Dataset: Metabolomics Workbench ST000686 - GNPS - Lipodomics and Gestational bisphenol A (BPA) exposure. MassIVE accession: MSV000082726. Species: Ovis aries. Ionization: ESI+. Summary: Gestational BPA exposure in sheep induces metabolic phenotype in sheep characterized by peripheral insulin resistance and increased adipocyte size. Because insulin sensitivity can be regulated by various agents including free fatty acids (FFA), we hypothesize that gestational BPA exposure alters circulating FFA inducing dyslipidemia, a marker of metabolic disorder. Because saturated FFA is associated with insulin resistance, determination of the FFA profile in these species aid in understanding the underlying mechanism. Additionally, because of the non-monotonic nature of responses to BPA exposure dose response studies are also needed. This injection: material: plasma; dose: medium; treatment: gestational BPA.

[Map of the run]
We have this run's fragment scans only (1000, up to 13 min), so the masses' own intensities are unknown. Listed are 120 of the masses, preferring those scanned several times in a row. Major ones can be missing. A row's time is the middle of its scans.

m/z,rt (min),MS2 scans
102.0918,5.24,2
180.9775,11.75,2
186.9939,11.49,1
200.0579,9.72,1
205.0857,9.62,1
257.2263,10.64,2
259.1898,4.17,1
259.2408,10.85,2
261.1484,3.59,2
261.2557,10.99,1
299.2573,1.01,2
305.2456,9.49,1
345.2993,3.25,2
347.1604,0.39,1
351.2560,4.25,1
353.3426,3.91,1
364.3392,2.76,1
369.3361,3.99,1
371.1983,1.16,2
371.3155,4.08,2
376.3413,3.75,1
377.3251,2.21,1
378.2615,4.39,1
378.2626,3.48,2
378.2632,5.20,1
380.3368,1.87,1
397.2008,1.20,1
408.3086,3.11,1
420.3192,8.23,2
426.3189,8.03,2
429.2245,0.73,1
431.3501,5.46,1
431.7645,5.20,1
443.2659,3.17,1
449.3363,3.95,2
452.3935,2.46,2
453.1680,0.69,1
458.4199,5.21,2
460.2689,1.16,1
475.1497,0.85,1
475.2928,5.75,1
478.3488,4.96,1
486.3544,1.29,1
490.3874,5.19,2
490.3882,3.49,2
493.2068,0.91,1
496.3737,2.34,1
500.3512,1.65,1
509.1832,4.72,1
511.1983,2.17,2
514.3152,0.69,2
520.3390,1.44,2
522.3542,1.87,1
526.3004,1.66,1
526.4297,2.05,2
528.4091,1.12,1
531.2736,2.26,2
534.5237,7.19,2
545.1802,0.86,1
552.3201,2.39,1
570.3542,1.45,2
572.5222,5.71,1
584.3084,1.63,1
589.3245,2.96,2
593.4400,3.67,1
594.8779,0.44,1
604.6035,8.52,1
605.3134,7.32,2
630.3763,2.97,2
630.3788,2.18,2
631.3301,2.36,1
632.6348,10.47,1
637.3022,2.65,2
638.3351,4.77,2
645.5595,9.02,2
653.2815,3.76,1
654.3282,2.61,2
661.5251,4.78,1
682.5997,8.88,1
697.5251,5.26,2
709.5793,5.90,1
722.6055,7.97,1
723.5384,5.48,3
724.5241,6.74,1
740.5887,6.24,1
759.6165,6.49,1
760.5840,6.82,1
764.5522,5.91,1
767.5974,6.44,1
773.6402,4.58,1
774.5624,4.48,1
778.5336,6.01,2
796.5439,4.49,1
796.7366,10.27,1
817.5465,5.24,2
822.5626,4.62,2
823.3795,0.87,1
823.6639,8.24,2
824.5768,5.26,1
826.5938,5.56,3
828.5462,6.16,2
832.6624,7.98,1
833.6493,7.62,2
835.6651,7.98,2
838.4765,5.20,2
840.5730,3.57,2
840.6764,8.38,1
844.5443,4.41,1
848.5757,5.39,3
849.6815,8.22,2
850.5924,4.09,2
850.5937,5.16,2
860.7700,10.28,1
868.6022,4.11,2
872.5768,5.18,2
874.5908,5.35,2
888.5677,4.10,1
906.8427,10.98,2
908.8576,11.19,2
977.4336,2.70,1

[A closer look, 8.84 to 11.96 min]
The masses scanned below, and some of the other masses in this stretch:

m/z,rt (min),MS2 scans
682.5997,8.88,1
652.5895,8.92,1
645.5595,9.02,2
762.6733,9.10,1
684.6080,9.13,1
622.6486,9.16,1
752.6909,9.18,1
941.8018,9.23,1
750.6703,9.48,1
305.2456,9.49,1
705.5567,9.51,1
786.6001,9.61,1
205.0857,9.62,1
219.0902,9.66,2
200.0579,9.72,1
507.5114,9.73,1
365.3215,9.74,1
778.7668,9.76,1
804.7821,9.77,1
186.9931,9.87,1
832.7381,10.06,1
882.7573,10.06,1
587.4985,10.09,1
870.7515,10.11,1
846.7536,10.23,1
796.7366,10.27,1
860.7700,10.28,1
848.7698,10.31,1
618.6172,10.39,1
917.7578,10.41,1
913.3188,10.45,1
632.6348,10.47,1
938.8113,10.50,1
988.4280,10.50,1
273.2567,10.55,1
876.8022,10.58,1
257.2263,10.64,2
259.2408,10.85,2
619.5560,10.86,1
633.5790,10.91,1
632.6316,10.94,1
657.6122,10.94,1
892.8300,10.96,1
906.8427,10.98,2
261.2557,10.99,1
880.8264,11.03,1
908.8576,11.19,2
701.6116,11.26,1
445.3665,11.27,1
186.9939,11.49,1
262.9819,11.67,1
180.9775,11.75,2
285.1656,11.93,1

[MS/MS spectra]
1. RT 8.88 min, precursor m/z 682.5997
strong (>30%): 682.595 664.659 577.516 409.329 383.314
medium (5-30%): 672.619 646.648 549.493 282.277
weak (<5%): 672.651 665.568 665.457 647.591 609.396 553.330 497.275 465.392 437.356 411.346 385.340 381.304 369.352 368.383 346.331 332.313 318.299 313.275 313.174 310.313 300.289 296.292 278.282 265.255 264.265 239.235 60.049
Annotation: Ion formula C41H80NO6+; adduct and structure open.
Peaks: 682.595 C41H80NO6+ (precursor); 665.568 C41H77O6+ loss of NH3; 577.516 C37H69O4+; 465.392 C29H53O4+; 409.329 C25H45O4+; 383.314 C23H43O4+; 318.299 C18H40NO3+; 300.289 C18H38NO2+; 282.277 C18H36NO+

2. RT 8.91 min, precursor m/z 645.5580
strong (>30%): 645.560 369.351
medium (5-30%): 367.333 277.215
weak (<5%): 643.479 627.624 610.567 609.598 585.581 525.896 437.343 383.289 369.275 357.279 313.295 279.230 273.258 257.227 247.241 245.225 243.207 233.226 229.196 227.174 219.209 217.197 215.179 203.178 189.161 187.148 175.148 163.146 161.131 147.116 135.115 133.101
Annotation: A weak lead: CE 18:4, C45H72O2, [M+H]+.
Peaks: 645.560 C45H73O2+ (precursor); 369.351 C27H45+; 367.333 C27H43+; 277.215 C18H29O2+; 273.258 C20H33+; 147.116 C11H15+; 135.115 C10H15+

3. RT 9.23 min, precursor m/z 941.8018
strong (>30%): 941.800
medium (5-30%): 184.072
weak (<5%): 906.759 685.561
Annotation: Ion formula probably C55H110N2O7P+.
Chance of each structure for C55H109N2O7P [M+H]+: CCCCCCCCCCCC=CC(OC(=O)CCCCCCCCCCCCCCC)C(COP(=O)([O-])OCC[N+](C)(C)C)NC(=O)CCCCCCCCCCCCCCCCC 7%; CCCCCCCCCCCCCC=CC(OC(=O)CCCCCCCCCCCCCCC)C(COP(=O)([O-])OCC[N+](C)(C)C)NC(=O)CCCCCCCCCCCCCCC 4%; other 89%
Peaks: 941.800 C55H110N2O7P+ (precursor); 906.759 C55H105NO6P+ loss of H2O + NH3; 685.561 C39H78N2O5P+; 184.072 C5H15NO4P+

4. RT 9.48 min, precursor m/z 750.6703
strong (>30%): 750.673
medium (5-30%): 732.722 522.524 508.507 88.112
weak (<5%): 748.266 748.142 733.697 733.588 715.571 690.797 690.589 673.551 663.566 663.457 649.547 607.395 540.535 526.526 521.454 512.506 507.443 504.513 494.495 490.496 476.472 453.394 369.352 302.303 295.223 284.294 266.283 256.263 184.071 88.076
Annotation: Ion formula probably C50H88NO3+.
Peaks: 750.673 C50H88NO3+ (precursor); 540.535 C34H70NO3+; 522.524 C34H68NO2+; 508.507 C33H66NO2+; 504.513 C34H66NO+; 369.352 C27H45+; 284.294 C18H38NO+; 266.283 C18H36N+

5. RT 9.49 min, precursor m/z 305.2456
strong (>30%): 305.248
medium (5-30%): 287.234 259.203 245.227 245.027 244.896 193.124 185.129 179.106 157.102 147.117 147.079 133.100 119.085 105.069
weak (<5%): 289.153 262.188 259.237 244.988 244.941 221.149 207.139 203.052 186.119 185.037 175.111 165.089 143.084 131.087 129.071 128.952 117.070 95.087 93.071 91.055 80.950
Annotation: Neutral losses: H2O to 287.234, C2H6O to 259.203. Fragments with one fitting formula: 147.117 C11H15+, 133.100 C10H13+, 119.085 C9H11+, 117.070 C9H9+, 91.055 C7H7+. Often a marker: 91.055 (benzyl or tropylium); isomers are possible.

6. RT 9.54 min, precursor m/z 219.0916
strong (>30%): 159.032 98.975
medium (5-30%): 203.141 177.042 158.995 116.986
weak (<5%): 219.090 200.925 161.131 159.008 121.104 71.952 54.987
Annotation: Reads as metal adduct ion.

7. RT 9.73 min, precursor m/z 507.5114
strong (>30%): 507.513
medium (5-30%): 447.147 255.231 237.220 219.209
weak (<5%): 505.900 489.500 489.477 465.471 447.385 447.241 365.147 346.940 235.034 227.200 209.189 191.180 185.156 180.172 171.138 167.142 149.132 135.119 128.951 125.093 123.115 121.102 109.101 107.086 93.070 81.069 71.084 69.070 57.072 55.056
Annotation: Neutral losses: H2O to 489.500. Fragments with one fitting formula: 149.132 C11H17+, 109.101 C8H13+, 93.070 C7H9+, 81.069 C6H9+, 69.070 C5H9+.

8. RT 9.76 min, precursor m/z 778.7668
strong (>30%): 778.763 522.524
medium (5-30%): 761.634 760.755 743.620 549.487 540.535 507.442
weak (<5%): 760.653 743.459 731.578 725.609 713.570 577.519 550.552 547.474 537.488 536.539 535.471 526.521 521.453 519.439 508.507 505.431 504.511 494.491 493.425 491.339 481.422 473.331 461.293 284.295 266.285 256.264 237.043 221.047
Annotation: Ion formula probably C50H100NO4+.
Chance of each structure for C50H99NO4 [M+H]+: CCCCCCCCCCCCCCCC(=O)NC(COC(=O)CCCCCCCCCCCCCCC)C(O)CCCCCCCCCCCCCCC (in silico) 12%; other 88%
Peaks: 778.763 C50H100NO4+ (precursor); 760.755 C50H98NO3+ loss of H2O; 540.535 C34H70NO3+; 537.488 C34H65O4+; 536.539 C35H70NO2+; 522.524 C34H68NO2+; 508.507 C33H66NO2+; 504.511 C34H66NO+; 284.295 C18H38NO+; 266.285 C18H36N+

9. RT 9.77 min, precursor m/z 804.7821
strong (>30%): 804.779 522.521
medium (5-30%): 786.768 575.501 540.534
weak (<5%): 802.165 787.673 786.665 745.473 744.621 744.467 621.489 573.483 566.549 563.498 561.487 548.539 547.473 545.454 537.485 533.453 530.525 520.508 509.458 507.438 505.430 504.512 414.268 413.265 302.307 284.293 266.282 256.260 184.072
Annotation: Ion formula probably C52H102NO4+.
Chance of each structure for C52H101NO4 [M+H]+: CCCCCCCCC=CCCCCCCCC(=O)OCC(NC(=O)CCCCCCCCCCCCCCC)C(O)CCCCCCCCCCCCCCC (in silico) 14%; other 86%
Peaks: 804.779 C52H102NO4+ (precursor); 786.768 C52H100NO3+ loss of H2O; 566.549 C36H72NO3+; 548.539 C36H70NO2+; 540.534 C34H70NO3+; 522.521 C34H68NO2+; 507.438 C32H59O4+; 504.512 C34H66NO+; 284.293 C18H38NO+

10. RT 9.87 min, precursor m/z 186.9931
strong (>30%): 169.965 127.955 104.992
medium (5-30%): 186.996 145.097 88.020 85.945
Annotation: Neutral losses: NH3 to 169.965.

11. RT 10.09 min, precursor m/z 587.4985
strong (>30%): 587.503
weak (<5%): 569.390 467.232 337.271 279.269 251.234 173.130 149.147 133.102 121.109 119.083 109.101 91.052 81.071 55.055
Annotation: Fragments with one fitting formula: 133.102 C10H13+, 109.101 C8H13+.

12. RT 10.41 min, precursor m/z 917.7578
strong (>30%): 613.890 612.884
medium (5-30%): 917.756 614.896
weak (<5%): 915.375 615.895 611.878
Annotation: Ion formula probably C58H102NaO6+. Another ion of the same compound would help confirm this. Some main peaks are unassigned, so the spectrum may be mixed.

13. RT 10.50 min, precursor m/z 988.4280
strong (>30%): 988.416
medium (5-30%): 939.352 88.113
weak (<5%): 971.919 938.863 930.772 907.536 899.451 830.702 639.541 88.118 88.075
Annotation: Fragments with one fitting formula: 88.113 C5H14N+, 88.075 C4H10NO+.

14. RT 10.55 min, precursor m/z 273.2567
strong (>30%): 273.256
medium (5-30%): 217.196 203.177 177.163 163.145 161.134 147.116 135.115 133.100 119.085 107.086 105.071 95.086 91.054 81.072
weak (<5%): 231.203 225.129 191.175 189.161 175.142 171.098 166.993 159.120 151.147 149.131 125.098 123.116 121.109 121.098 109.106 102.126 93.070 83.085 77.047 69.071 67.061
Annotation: Fragments with one fitting formula: 151.147 C11H19+, 149.131 C11H17+, 147.116 C11H15+, 123.116 C9H15+, 119.085 C9H11+, 93.070 C7H9+, 91.054 C7H7+, 83.085 C6H11+. Often a marker: 91.054 (benzyl or tropylium); isomers are possible.

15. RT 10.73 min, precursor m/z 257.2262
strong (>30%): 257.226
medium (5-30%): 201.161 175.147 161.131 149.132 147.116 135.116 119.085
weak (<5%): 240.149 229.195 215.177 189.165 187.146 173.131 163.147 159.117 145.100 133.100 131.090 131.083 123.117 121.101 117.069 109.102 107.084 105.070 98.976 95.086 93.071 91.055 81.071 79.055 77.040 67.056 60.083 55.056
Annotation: Ion formula C19H29+; adduct and structure open. Class: Steroids and steroid derivatives.
Chance of each structure: Androstane-3,17-diol, CC12CCC3C(CCC4CC(O)CCC43C)C1CCC2O as [M+H-2H2O]+ 17%; CC12CCCC1C1CC=C3CC(O)CCC3(C)C1CC2 as [M+H-H2O]+ 9%; CC12CCCC=C1CCC1C2CCC2(C)C(O)CCC12 as [M+H-H2O]+ 9%; other 65%
Peaks: 257.226 C19H29+ (precursor); 229.195 C17H25+ loss of C2H4; 187.146 C14H19+ loss of C5H10; 175.147 C13H19+ loss of C6H10; 163.147 C12H19+ loss of C7H10; 159.117 C12H15+ loss of C7H14; 149.132 C11H17+; 147.116 C11H15+; 145.100 C11H13+; 135.116 C10H15+; 133.100 C10H13+; 123.117 C9H15+; 121.101 C9H13+; 119.085 C9H11+; 117.069 C9H9+; 107.084 C8H11+; 105.070 C8H9+; 95.086 C7H11+; 79.055 C6H7+

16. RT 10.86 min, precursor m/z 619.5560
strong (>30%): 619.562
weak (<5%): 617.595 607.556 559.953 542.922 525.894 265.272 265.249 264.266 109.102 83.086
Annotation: Fragments with one fitting formula: 109.102 C8H13+, 83.086 C6H11+.

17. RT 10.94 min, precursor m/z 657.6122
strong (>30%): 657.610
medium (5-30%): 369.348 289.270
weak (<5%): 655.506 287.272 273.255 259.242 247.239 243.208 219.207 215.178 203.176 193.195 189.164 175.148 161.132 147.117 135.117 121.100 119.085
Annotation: Fragments with one fitting formula: 161.132 C12H17+, 147.117 C11H15+, 135.117 C10H15+.

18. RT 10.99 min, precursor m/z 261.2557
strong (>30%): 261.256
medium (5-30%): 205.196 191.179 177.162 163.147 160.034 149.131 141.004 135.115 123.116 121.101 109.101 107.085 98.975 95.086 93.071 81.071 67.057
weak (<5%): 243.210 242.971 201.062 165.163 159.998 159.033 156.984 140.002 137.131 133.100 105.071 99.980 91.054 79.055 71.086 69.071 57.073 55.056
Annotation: Ion formula probably C19H33+.
Peaks: 261.256 C19H33+ (precursor); 191.179 C14H23+ loss of C5H10; 177.162 C13H21+ loss of C6H12; 165.163 C12H21+ loss of C7H12; 163.147 C12H19+ loss of C7H14; 149.131 C11H17+; 137.131 C10H17+; 135.115 C10H15+; 133.100 C10H13+; 123.116 C9H15+; 121.101 C9H13+; 109.101 C8H13+; 107.085 C8H11+; 95.086 C7H11+; 91.054 C7H7+; 71.086 C5H11+; 69.071 C5H9+

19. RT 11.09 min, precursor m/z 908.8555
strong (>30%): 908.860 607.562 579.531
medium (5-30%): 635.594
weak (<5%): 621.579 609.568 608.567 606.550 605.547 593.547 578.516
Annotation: Ion formula probably C57H112NO6+.

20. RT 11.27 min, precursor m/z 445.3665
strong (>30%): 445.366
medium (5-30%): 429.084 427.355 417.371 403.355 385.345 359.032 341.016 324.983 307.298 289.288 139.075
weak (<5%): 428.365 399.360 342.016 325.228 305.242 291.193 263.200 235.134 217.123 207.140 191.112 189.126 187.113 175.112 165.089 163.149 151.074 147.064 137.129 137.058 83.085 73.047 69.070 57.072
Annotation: Reads as siloxane background ion.

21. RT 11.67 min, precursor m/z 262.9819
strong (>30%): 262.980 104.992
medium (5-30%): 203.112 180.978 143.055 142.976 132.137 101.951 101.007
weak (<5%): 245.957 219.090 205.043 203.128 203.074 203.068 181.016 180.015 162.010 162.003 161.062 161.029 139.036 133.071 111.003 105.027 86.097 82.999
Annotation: Unassigned.

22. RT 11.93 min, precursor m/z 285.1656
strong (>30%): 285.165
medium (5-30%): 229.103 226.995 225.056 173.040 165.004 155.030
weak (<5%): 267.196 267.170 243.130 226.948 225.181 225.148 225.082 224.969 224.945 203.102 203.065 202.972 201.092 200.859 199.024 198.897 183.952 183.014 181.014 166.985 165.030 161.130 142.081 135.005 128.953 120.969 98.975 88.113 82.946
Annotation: Neutral losses: C4H8 to 229.103. Fragments with one fitting formula: 88.113 C5H14N+.

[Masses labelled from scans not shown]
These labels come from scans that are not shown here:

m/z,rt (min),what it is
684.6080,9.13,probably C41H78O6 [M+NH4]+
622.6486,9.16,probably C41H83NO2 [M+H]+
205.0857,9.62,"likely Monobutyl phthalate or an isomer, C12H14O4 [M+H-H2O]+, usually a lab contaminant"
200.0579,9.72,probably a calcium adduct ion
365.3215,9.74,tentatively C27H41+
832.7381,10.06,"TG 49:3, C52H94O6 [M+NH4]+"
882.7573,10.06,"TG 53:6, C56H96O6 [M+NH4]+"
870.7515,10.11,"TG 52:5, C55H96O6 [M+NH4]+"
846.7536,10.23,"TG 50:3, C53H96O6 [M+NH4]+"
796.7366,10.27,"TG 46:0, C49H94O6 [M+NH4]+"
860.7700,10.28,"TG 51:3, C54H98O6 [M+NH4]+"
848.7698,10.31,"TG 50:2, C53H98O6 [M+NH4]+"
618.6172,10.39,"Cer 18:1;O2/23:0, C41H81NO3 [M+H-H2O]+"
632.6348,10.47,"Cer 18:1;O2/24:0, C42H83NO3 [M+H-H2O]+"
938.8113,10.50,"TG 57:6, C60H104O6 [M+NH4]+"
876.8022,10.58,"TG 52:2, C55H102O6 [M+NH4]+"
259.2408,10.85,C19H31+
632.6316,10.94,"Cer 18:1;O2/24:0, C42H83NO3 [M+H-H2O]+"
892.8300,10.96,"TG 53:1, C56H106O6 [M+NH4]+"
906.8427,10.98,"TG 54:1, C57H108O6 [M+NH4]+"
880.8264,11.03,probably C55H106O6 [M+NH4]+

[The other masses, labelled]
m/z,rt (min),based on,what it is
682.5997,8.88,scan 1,C41H80NO6+
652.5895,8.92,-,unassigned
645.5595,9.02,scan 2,"tentatively CE 18:4, C45H72O2 [M+H]+"
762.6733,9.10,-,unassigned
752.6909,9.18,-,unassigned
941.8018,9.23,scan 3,tentatively C55H110N2O7P+
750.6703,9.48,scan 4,tentatively C50H88NO3+
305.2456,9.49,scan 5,unassigned
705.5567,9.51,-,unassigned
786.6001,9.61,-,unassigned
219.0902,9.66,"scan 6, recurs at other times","probably a metal adduct ion (perhaps background, or a peak's tail)"
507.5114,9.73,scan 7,unassigned
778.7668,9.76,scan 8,tentatively C50H100NO4+
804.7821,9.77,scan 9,tentatively C52H102NO4+
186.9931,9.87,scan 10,unassigned
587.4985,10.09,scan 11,unassigned
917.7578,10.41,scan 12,tentatively C58H102NaO6+ (the spectrum may be mixed)
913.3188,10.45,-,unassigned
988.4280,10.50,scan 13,unassigned
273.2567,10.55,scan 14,unassigned
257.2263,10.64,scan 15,C19H29+
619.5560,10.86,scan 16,unassigned
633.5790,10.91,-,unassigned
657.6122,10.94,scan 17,unassigned
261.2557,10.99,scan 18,tentatively C19H33+
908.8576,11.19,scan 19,perhaps an isotope peak of C57H112NO6+
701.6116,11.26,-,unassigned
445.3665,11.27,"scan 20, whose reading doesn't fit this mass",unassigned
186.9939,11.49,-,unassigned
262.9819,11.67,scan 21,unassigned
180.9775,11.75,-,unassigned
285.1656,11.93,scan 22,unassigned